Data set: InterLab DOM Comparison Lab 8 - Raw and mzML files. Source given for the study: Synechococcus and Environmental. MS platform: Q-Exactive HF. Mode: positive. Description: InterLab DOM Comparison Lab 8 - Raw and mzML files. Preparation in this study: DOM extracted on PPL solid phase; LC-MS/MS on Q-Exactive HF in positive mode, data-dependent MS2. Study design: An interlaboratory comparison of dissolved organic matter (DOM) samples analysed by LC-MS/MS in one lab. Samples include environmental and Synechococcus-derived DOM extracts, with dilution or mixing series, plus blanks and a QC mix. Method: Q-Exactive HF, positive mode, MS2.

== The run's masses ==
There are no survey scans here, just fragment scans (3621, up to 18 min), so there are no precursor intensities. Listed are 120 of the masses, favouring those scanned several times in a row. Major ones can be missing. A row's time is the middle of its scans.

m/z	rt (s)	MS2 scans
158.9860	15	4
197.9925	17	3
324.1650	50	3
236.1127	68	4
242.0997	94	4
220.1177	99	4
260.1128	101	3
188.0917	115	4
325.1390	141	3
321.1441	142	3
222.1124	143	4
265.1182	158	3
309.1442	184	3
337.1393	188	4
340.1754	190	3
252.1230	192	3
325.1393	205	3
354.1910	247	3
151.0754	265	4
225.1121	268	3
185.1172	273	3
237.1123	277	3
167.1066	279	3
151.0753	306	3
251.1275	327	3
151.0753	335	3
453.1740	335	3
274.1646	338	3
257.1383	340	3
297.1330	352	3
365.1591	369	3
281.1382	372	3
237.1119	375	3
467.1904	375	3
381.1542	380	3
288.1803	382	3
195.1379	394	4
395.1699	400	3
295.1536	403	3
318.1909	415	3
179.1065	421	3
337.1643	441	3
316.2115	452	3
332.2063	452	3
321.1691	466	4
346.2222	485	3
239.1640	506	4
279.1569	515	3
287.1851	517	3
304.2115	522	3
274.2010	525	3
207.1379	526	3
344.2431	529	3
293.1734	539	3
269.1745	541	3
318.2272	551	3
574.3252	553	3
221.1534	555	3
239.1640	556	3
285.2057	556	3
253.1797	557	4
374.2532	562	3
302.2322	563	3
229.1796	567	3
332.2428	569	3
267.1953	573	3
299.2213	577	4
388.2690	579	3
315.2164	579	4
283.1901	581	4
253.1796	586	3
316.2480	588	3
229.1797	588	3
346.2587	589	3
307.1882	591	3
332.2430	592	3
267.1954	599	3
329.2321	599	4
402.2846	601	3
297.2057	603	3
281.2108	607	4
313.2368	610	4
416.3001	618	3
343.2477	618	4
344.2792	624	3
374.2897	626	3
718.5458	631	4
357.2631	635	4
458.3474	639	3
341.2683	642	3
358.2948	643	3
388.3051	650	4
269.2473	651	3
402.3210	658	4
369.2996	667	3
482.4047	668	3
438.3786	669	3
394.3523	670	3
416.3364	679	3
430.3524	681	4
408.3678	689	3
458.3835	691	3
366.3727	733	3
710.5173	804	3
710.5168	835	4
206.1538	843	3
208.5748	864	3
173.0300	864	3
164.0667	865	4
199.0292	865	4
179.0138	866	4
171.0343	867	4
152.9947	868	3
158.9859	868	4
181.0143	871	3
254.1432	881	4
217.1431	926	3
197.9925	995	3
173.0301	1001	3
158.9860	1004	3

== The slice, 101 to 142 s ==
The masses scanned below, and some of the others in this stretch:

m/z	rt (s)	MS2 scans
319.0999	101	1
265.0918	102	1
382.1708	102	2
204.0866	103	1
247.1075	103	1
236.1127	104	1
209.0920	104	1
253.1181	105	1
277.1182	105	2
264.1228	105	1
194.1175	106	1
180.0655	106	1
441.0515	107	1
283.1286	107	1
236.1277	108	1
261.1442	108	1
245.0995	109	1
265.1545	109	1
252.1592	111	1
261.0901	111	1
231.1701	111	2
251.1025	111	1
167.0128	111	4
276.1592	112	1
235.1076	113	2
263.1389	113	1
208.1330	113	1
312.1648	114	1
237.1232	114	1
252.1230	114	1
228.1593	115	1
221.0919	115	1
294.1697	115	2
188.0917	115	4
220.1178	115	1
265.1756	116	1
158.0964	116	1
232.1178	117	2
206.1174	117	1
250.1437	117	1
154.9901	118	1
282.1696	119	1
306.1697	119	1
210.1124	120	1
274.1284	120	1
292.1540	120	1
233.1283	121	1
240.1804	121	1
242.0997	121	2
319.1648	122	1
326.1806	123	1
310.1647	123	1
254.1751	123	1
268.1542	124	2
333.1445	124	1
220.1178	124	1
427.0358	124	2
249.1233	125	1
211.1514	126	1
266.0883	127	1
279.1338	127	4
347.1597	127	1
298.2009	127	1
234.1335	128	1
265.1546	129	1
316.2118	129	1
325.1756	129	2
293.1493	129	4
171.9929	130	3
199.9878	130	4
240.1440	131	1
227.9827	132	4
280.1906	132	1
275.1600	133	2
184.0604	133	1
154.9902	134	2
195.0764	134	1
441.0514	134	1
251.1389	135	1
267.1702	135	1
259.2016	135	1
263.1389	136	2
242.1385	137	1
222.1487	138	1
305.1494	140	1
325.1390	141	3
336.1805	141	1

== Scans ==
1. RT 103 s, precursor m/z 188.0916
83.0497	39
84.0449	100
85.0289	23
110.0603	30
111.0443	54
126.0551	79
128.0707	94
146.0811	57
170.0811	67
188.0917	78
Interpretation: Ion formula C8H14NO4+; adduct and structure open. Class: Organooxygen compounds. Possibly formed in the source.
Peak assignments: 188.0917 C8H14NO4+ precursor; 170.0811 C8H12NO3+ (H2O lost); 146.0811 C6H12NO3+ (C2H2O lost); 128.0707 C6H10NO2+ (C2H4O2 lost); 126.0551 C6H8NO2+ (C2H6O2 lost); 111.0443 C6H7O2+ (C2H7NO2 lost); 110.0603 C6H8NO+ (C2H6O3 lost); 85.0289 C4H5O2+; 84.0449 C4H6NO+; 83.0497 C5H7O+

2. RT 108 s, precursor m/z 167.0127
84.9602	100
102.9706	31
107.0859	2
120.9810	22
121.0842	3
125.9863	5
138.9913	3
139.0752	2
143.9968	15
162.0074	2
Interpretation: Likely inorganic or metal-containing ion.

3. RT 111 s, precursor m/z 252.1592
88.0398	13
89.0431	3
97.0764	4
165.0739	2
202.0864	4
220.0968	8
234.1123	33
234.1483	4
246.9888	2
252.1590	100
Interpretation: Ion formula probably C14H22NO3+.

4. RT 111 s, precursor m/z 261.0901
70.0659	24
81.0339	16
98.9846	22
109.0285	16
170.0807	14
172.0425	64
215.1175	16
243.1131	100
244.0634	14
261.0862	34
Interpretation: Neutral losses: NH3 to 244.0634. Small ions: 109.0285 C6H5O2+, 81.0339 C5H5O+. No confident formula. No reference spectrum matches.

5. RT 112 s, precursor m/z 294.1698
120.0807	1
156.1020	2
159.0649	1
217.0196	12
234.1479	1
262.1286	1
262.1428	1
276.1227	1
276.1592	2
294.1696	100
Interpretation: Ion formula probably C16H24NO4+.

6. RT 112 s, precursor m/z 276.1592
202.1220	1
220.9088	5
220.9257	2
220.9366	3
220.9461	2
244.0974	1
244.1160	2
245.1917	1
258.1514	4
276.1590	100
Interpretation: Ion formula C16H22NO3+; adduct and structure open. This ion alone may not settle the call.

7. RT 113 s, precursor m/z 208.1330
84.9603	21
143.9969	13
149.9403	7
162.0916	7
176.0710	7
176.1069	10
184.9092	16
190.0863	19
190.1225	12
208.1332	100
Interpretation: Ion formula C12H18NO2+; adduct and structure open.

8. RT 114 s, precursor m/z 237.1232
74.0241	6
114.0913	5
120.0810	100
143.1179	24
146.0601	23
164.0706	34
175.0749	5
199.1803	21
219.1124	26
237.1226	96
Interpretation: Likely formula C12H16N2O3 ([M+H]+, ion C12H17N2O3+).
Peak assignments: 237.1226 C12H17N2O3+ precursor; 219.1124 C12H15N2O2+ (H2O lost); 175.0749 C11H11O2+ (CH6N2O lost); 164.0706 C9H10NO2+ (C3H7NO lost); 146.0601 C9H8NO+ (C3H9NO2 lost); 120.0810 C8H10N+; 114.0913 C6H12NO+; 74.0241 C2H4NO2+

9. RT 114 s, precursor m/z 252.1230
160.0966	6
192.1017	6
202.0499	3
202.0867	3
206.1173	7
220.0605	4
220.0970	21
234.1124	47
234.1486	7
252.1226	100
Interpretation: Likely formula C13H17NO4 ([M+H]+, ion C13H18NO4+).
Peak assignments: 252.1226 C13H18NO4+ precursor; 234.1124 C13H16NO3+ (H2O lost); 220.0970 C12H14NO3+ (CH4O lost); 206.1173 C12H16NO2+ (CH2O2 lost); 202.0867 C12H12NO2+; 192.1017 C11H14NO2+ (C2H4O2 lost); 160.0966 C7H14NO3+ (C6H4O lost)

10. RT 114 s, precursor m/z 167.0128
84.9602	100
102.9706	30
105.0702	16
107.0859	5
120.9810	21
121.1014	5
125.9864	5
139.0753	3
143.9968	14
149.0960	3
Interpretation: Likely inorganic or metal-containing ion.

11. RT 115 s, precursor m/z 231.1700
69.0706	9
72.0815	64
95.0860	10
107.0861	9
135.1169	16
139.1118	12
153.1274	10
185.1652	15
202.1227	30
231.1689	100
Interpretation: Neutral losses: CH2O2 to 185.1652. Small ions: 153.1274 C10H17O+, 139.1118 C9H15O+, 95.0860 C7H11+. No confident formula. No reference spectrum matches.

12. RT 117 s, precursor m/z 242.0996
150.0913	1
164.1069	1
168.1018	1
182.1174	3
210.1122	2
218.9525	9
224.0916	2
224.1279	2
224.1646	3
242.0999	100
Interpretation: Ion formula C9H17NNaO5+; adduct and structure open. This ion alone may not settle the call.

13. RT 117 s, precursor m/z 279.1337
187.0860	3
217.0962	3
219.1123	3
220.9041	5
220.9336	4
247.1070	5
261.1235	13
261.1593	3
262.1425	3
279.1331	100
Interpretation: Ion formula probably C14H19N2O4+.

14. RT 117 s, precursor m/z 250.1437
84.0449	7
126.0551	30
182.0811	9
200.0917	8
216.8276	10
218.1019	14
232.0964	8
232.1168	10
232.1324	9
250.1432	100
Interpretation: Ion formula C14H20NO3+; adduct and structure open.

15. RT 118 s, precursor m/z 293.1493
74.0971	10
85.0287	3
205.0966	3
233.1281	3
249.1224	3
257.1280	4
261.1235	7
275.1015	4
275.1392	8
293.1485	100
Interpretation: Ion formula probably C15H21N2O4+.
Peak assignments: 293.1485 C15H21N2O4+ precursor; 275.1392 C15H19N2O3+ (H2O lost); 261.1235 C14H17N2O3+ (CH4O lost); 233.1281 C13H17N2O2+ (C2H4O2 lost); 205.0966 C11H13N2O2+ (C4H8O2 lost); 85.0287 C4H5O2+; 74.0971 C4H12N+

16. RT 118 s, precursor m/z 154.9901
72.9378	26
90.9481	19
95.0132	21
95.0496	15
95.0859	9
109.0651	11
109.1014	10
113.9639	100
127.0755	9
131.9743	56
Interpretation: Probably not a sample metabolite as such: iron adduct ion, FeC4H7N2O+.

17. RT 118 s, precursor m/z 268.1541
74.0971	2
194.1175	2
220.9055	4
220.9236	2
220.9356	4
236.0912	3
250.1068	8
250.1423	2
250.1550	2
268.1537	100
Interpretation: Likely formula C14H21NO4 ([M+H]+, ion C14H22NO4+).

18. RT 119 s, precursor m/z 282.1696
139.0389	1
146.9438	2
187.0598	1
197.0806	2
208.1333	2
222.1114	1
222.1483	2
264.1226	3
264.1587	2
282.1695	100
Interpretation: Likely formula C15H23NO4 ([M+H]+, ion C15H24NO4+).

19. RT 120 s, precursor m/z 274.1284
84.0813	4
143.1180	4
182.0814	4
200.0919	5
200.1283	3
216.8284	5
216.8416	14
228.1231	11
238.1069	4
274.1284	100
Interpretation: Likely formula C12H19NO6 ([M+H]+, ion C12H20NO6+).
Peak assignments: 274.1284 C12H20NO6+ precursor; 238.1069 C12H16NO4+ (2 H2O lost); 228.1231 C11H18NO4+ (CH2O2 lost); 200.1283 C10H18NO3+ (C2H2O3 lost); 200.0919 C9H14NO4+ (C3H6O2 lost); 182.0814 C9H12NO3+ (C3H8O3 lost); 84.0813 C5H10N+

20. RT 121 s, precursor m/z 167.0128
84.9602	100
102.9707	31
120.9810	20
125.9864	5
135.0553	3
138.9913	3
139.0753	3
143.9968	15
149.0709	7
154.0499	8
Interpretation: Likely inorganic or metal-containing ion.

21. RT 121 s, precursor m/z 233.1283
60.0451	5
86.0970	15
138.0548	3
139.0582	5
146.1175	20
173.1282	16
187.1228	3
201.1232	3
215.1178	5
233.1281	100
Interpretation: Likely formula C13H16N2O2 ([M+H]+, ion C13H17N2O2+).

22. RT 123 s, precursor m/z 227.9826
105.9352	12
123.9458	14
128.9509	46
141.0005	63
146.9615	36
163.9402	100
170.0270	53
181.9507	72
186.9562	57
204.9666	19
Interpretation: Likely inorganic or metal-containing ion.

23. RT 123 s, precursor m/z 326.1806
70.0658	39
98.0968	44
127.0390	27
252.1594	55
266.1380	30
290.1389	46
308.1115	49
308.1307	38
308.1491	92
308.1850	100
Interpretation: Small ions: 98.0968 C6H12N+, 70.0658 C4H8N+. Often a marker: 70.0658 (proline immonium); isomers are possible. No confident formula. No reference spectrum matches.

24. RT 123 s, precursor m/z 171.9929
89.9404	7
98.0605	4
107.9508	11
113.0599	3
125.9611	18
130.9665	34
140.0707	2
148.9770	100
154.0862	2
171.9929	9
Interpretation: Likely inorganic or metal-containing ion.

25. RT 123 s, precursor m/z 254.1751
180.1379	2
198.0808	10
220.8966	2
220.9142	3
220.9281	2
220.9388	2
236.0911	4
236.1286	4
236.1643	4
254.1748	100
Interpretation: Ion formula probably C14H24NO3+.

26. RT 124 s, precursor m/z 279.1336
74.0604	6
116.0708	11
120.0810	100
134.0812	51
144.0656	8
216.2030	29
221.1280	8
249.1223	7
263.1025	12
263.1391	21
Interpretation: Ion formula probably C14H19N2O4+.
Peak assignments: 263.1025 C13H15N2O4+ (CH4 lost); 221.1280 C12H17N2O2+ (C2H2O2 lost); 144.0656 C6H10NO3+; 134.0812 C5H12NO3+; 120.0810 C8H10N+; 116.0708 C5H10NO2+; 74.0604 C3H8NO+

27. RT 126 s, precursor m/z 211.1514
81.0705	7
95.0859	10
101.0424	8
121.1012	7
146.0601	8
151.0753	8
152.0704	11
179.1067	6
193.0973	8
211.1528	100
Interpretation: Ion formula probably C13H23S+. The call may need more than this one scan.

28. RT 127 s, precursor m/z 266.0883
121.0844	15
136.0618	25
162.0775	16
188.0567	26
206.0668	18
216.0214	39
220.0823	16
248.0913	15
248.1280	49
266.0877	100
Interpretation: Likely formula C10H11N5O4 ([M+H]+, ion C10H12N5O4+).

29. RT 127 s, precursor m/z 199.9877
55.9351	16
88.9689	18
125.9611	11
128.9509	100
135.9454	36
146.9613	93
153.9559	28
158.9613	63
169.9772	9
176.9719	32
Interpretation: Likely inorganic or metal-containing ion.

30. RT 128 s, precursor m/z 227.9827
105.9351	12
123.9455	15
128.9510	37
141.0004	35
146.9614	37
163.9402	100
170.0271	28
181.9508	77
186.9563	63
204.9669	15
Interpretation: Likely inorganic or metal-containing ion.

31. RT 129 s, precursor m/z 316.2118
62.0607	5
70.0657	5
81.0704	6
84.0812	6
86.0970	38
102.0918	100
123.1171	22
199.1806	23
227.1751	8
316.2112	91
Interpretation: Likely formula C16H29NO5 ([M+H]+, ion C16H30NO5+). This scan alone may not settle the call.
Chance of each structure for C16H29NO5 [M+H]+: 0.09 COC(=O)CCC(=O)OCCN1C(C)(C)CC(O)CC1(C)C; 0.03 CC1(C)CC(OC(=O)CCCC(=O)O)CC(C)(C)N1CCO (in silico); 0.88 other
Peak assignments: 316.2112 C16H30NO5+ precursor; 123.1171 C9H15+; 102.0918 C5H12NO+; 86.0970 C5H12N+; 84.0812 C5H10N+; 81.0704 C6H9+; 70.0657 C4H8N+; 62.0607 C2H8NO+

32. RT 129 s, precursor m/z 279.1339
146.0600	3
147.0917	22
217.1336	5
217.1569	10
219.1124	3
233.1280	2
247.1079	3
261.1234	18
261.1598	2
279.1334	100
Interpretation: Likely formula C14H18N2O4 ([M+H]+, ion C14H19N2O4+).
Chance of each structure for C14H18N2O4 [M+H]+: 0.32 alpha-ribazole, Cc1cc2ncn(C3OC(CO)C(O)C3O)c2cc1C; 0.03 CC(O)CN1C(=O)CCC(C(=O)O)C1c1cccnc1; 0.65 other
Peak assignments: 279.1334 C14H19N2O4+ precursor; 261.1234 C14H17N2O3+ (H2O lost); 247.1079 C13H15N2O3+ (CH4O lost); 233.1280 C13H17N2O2+ (CH2O2 lost); 219.1124 C12H15N2O2+ (C2H4O2 lost); 217.1336 C13H17N2O+ (CH2O3 lost); 147.0917 C9H11N2+; 146.0600 C9H8NO+

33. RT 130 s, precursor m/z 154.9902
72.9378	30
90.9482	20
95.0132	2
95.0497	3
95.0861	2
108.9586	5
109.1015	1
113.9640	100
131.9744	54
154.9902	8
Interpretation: Likely inorganic or metal-containing ion.

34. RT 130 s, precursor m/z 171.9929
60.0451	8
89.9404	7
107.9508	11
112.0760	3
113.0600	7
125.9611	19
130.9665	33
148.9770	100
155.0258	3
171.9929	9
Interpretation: Likely inorganic or metal-containing ion.

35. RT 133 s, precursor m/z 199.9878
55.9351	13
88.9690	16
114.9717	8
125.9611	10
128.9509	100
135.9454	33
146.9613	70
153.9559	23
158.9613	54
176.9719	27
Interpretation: Likely inorganic or metal-containing ion.

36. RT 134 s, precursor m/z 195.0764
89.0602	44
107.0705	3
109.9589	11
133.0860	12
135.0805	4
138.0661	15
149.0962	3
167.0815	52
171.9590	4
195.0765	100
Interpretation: Likely formula C9H10N2O3 ([M+H]+, ion C9H11N2O3+).

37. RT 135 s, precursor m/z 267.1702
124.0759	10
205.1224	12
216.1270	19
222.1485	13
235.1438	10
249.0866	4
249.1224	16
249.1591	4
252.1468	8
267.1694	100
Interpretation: Ion formula probably C14H23N2O3+.
Peak assignments: 267.1694 C14H23N2O3+ precursor; 252.1468 C13H20N2O3+•; 235.1438 C13H19N2O2+ (CH4O lost); 222.1485 C13H20NO2+ (CH3NO lost); 216.1270 C13H16N2O+•; 205.1224 C13H17O2+ (CH6N2O lost); 124.0759 C7H10NO+

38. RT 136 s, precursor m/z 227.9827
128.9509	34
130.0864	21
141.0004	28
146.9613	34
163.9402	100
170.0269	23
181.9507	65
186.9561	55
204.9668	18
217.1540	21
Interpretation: Likely inorganic or metal-containing ion.

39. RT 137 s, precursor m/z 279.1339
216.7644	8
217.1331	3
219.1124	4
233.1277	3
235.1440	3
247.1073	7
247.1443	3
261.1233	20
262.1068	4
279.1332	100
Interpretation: Ion formula probably C14H19N2O4+.
Peak assignments: 279.1332 C14H19N2O4+ precursor; 261.1233 C14H17N2O3+ (H2O lost); 247.1073 C13H15N2O3+ (CH4O lost); 235.1440 C13H19N2O2+ (CO2 lost); 219.1124 C12H15N2O2+ (C2H4O2 lost); 217.1331 C13H17N2O+ (CH2O3 lost)

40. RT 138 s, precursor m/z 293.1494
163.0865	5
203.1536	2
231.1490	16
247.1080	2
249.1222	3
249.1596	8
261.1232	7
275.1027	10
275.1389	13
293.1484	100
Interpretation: Neutral losses: H2O to 275.1389, CH4O to 261.1232, CO2 to 249.1596, C2H6O to 247.1080. Small ions: 163.0865 C9H11N2O+. No confident formula. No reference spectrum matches.

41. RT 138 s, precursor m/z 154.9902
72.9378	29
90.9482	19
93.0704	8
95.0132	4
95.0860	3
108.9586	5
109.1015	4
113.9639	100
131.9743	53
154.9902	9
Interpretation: Likely inorganic or metal-containing ion.

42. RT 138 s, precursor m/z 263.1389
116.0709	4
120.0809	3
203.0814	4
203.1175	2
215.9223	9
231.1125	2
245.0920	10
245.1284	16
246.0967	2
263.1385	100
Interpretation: Likely formula C14H18N2O3 ([M+H]+, ion C14H19N2O3+).
Peak assignments: 263.1385 C14H19N2O3+ precursor; 245.1284 C14H17N2O2+ (H2O lost); 231.1125 C13H15N2O2+ (CH4O lost); 203.1175 C12H15N2O+ (C2H4O2 lost); 203.0814 C11H11N2O2+ (C3H8O lost); 120.0809 C8H10N+; 116.0709 C5H10NO2+

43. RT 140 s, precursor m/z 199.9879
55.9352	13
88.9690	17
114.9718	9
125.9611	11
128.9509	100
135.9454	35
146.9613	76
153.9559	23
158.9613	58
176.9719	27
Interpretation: Likely inorganic or metal-containing ion.

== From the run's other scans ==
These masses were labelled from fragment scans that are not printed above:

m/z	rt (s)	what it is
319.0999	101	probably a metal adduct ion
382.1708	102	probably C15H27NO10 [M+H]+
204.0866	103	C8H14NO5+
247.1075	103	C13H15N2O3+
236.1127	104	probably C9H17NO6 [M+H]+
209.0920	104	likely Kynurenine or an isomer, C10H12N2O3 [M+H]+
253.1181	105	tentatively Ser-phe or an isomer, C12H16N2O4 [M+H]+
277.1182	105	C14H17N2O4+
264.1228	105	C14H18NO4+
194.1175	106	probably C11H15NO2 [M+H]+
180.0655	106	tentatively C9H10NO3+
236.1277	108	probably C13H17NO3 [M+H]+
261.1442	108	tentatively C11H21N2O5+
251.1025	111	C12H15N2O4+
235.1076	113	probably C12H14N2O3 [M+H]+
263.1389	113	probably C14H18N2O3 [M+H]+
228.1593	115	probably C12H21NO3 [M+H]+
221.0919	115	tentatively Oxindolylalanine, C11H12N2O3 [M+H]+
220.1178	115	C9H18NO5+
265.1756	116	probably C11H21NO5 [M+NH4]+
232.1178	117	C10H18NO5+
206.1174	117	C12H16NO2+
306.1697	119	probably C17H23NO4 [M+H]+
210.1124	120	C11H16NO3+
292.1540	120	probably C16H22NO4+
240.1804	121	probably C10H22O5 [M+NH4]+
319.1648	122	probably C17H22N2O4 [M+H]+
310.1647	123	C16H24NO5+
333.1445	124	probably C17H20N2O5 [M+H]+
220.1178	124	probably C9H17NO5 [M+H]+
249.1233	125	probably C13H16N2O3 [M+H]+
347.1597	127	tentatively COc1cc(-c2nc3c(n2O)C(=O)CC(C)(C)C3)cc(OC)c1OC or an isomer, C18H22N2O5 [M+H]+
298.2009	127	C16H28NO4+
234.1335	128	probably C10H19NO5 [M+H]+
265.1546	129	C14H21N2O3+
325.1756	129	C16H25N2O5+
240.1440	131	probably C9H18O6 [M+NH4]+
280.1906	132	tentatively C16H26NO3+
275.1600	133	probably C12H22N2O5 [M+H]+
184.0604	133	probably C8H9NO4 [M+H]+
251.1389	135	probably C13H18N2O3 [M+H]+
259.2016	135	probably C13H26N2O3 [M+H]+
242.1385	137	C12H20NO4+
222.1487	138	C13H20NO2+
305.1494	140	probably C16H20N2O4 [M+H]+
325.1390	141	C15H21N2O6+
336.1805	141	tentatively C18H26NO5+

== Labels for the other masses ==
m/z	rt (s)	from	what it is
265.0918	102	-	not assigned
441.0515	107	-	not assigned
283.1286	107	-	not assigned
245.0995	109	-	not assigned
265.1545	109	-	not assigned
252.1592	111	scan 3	tentatively C14H22NO3+
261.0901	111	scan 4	not assigned
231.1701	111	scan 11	not assigned
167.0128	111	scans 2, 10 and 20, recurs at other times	probably an inorganic or metal-containing ion (perhaps background, or a peak's tail)
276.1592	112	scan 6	probably C16H22NO3+
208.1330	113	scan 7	probably C12H18NO2+
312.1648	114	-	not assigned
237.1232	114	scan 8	probably C12H16N2O3 [M+H]+
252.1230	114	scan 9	probably C13H17NO4 [M+H]+
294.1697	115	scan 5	tentatively C16H24NO4+
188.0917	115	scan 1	C8H14NO4+
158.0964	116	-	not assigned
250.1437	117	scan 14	probably C14H20NO3+
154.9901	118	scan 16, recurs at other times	probably an iron adduct ion (perhaps background, or a peak's tail)
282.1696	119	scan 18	probably C15H23NO4 [M+H]+
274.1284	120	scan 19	probably C12H19NO6 [M+H]+
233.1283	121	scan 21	probably C13H16N2O2 [M+H]+
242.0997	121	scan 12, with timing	probably [M+Na]+ of the molecule that gives 220.1178 (C9H17NO5)
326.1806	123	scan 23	not assigned
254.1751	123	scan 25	tentatively C14H24NO3+
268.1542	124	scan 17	probably C14H21NO4 [M+H]+
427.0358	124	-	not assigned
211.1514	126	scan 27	tentatively C13H23S+
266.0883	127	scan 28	probably C10H11N5O4 [M+H]+
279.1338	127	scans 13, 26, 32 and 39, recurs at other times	probably C14H18N2O4 [M+H]+ (perhaps background, or a peak's tail)
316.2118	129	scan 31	probably C16H29NO5 [M+H]+
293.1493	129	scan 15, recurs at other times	tentatively C15H21N2O4+ (perhaps background, or a peak's tail)
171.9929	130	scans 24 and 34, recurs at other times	probably an inorganic or metal-containing ion (perhaps background, or a peak's tail)
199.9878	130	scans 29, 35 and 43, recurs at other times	probably an inorganic or metal-containing ion (perhaps background, or a peak's tail)
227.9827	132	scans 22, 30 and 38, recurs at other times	probably an inorganic or metal-containing ion (perhaps background, or a peak's tail)
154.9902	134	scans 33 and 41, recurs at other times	probably an inorganic or metal-containing ion (perhaps background, or a peak's tail)
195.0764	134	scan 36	probably C9H10N2O3 [M+H]+
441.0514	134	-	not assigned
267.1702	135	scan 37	tentatively C14H23N2O3+
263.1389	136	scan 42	probably C14H18N2O3 [M+H]+

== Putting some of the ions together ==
- At 124 s, 2 masses probably come from one molecule, C9H17NO5: 220.1178 [M+H]+ and 242.0997 [M+Na]+.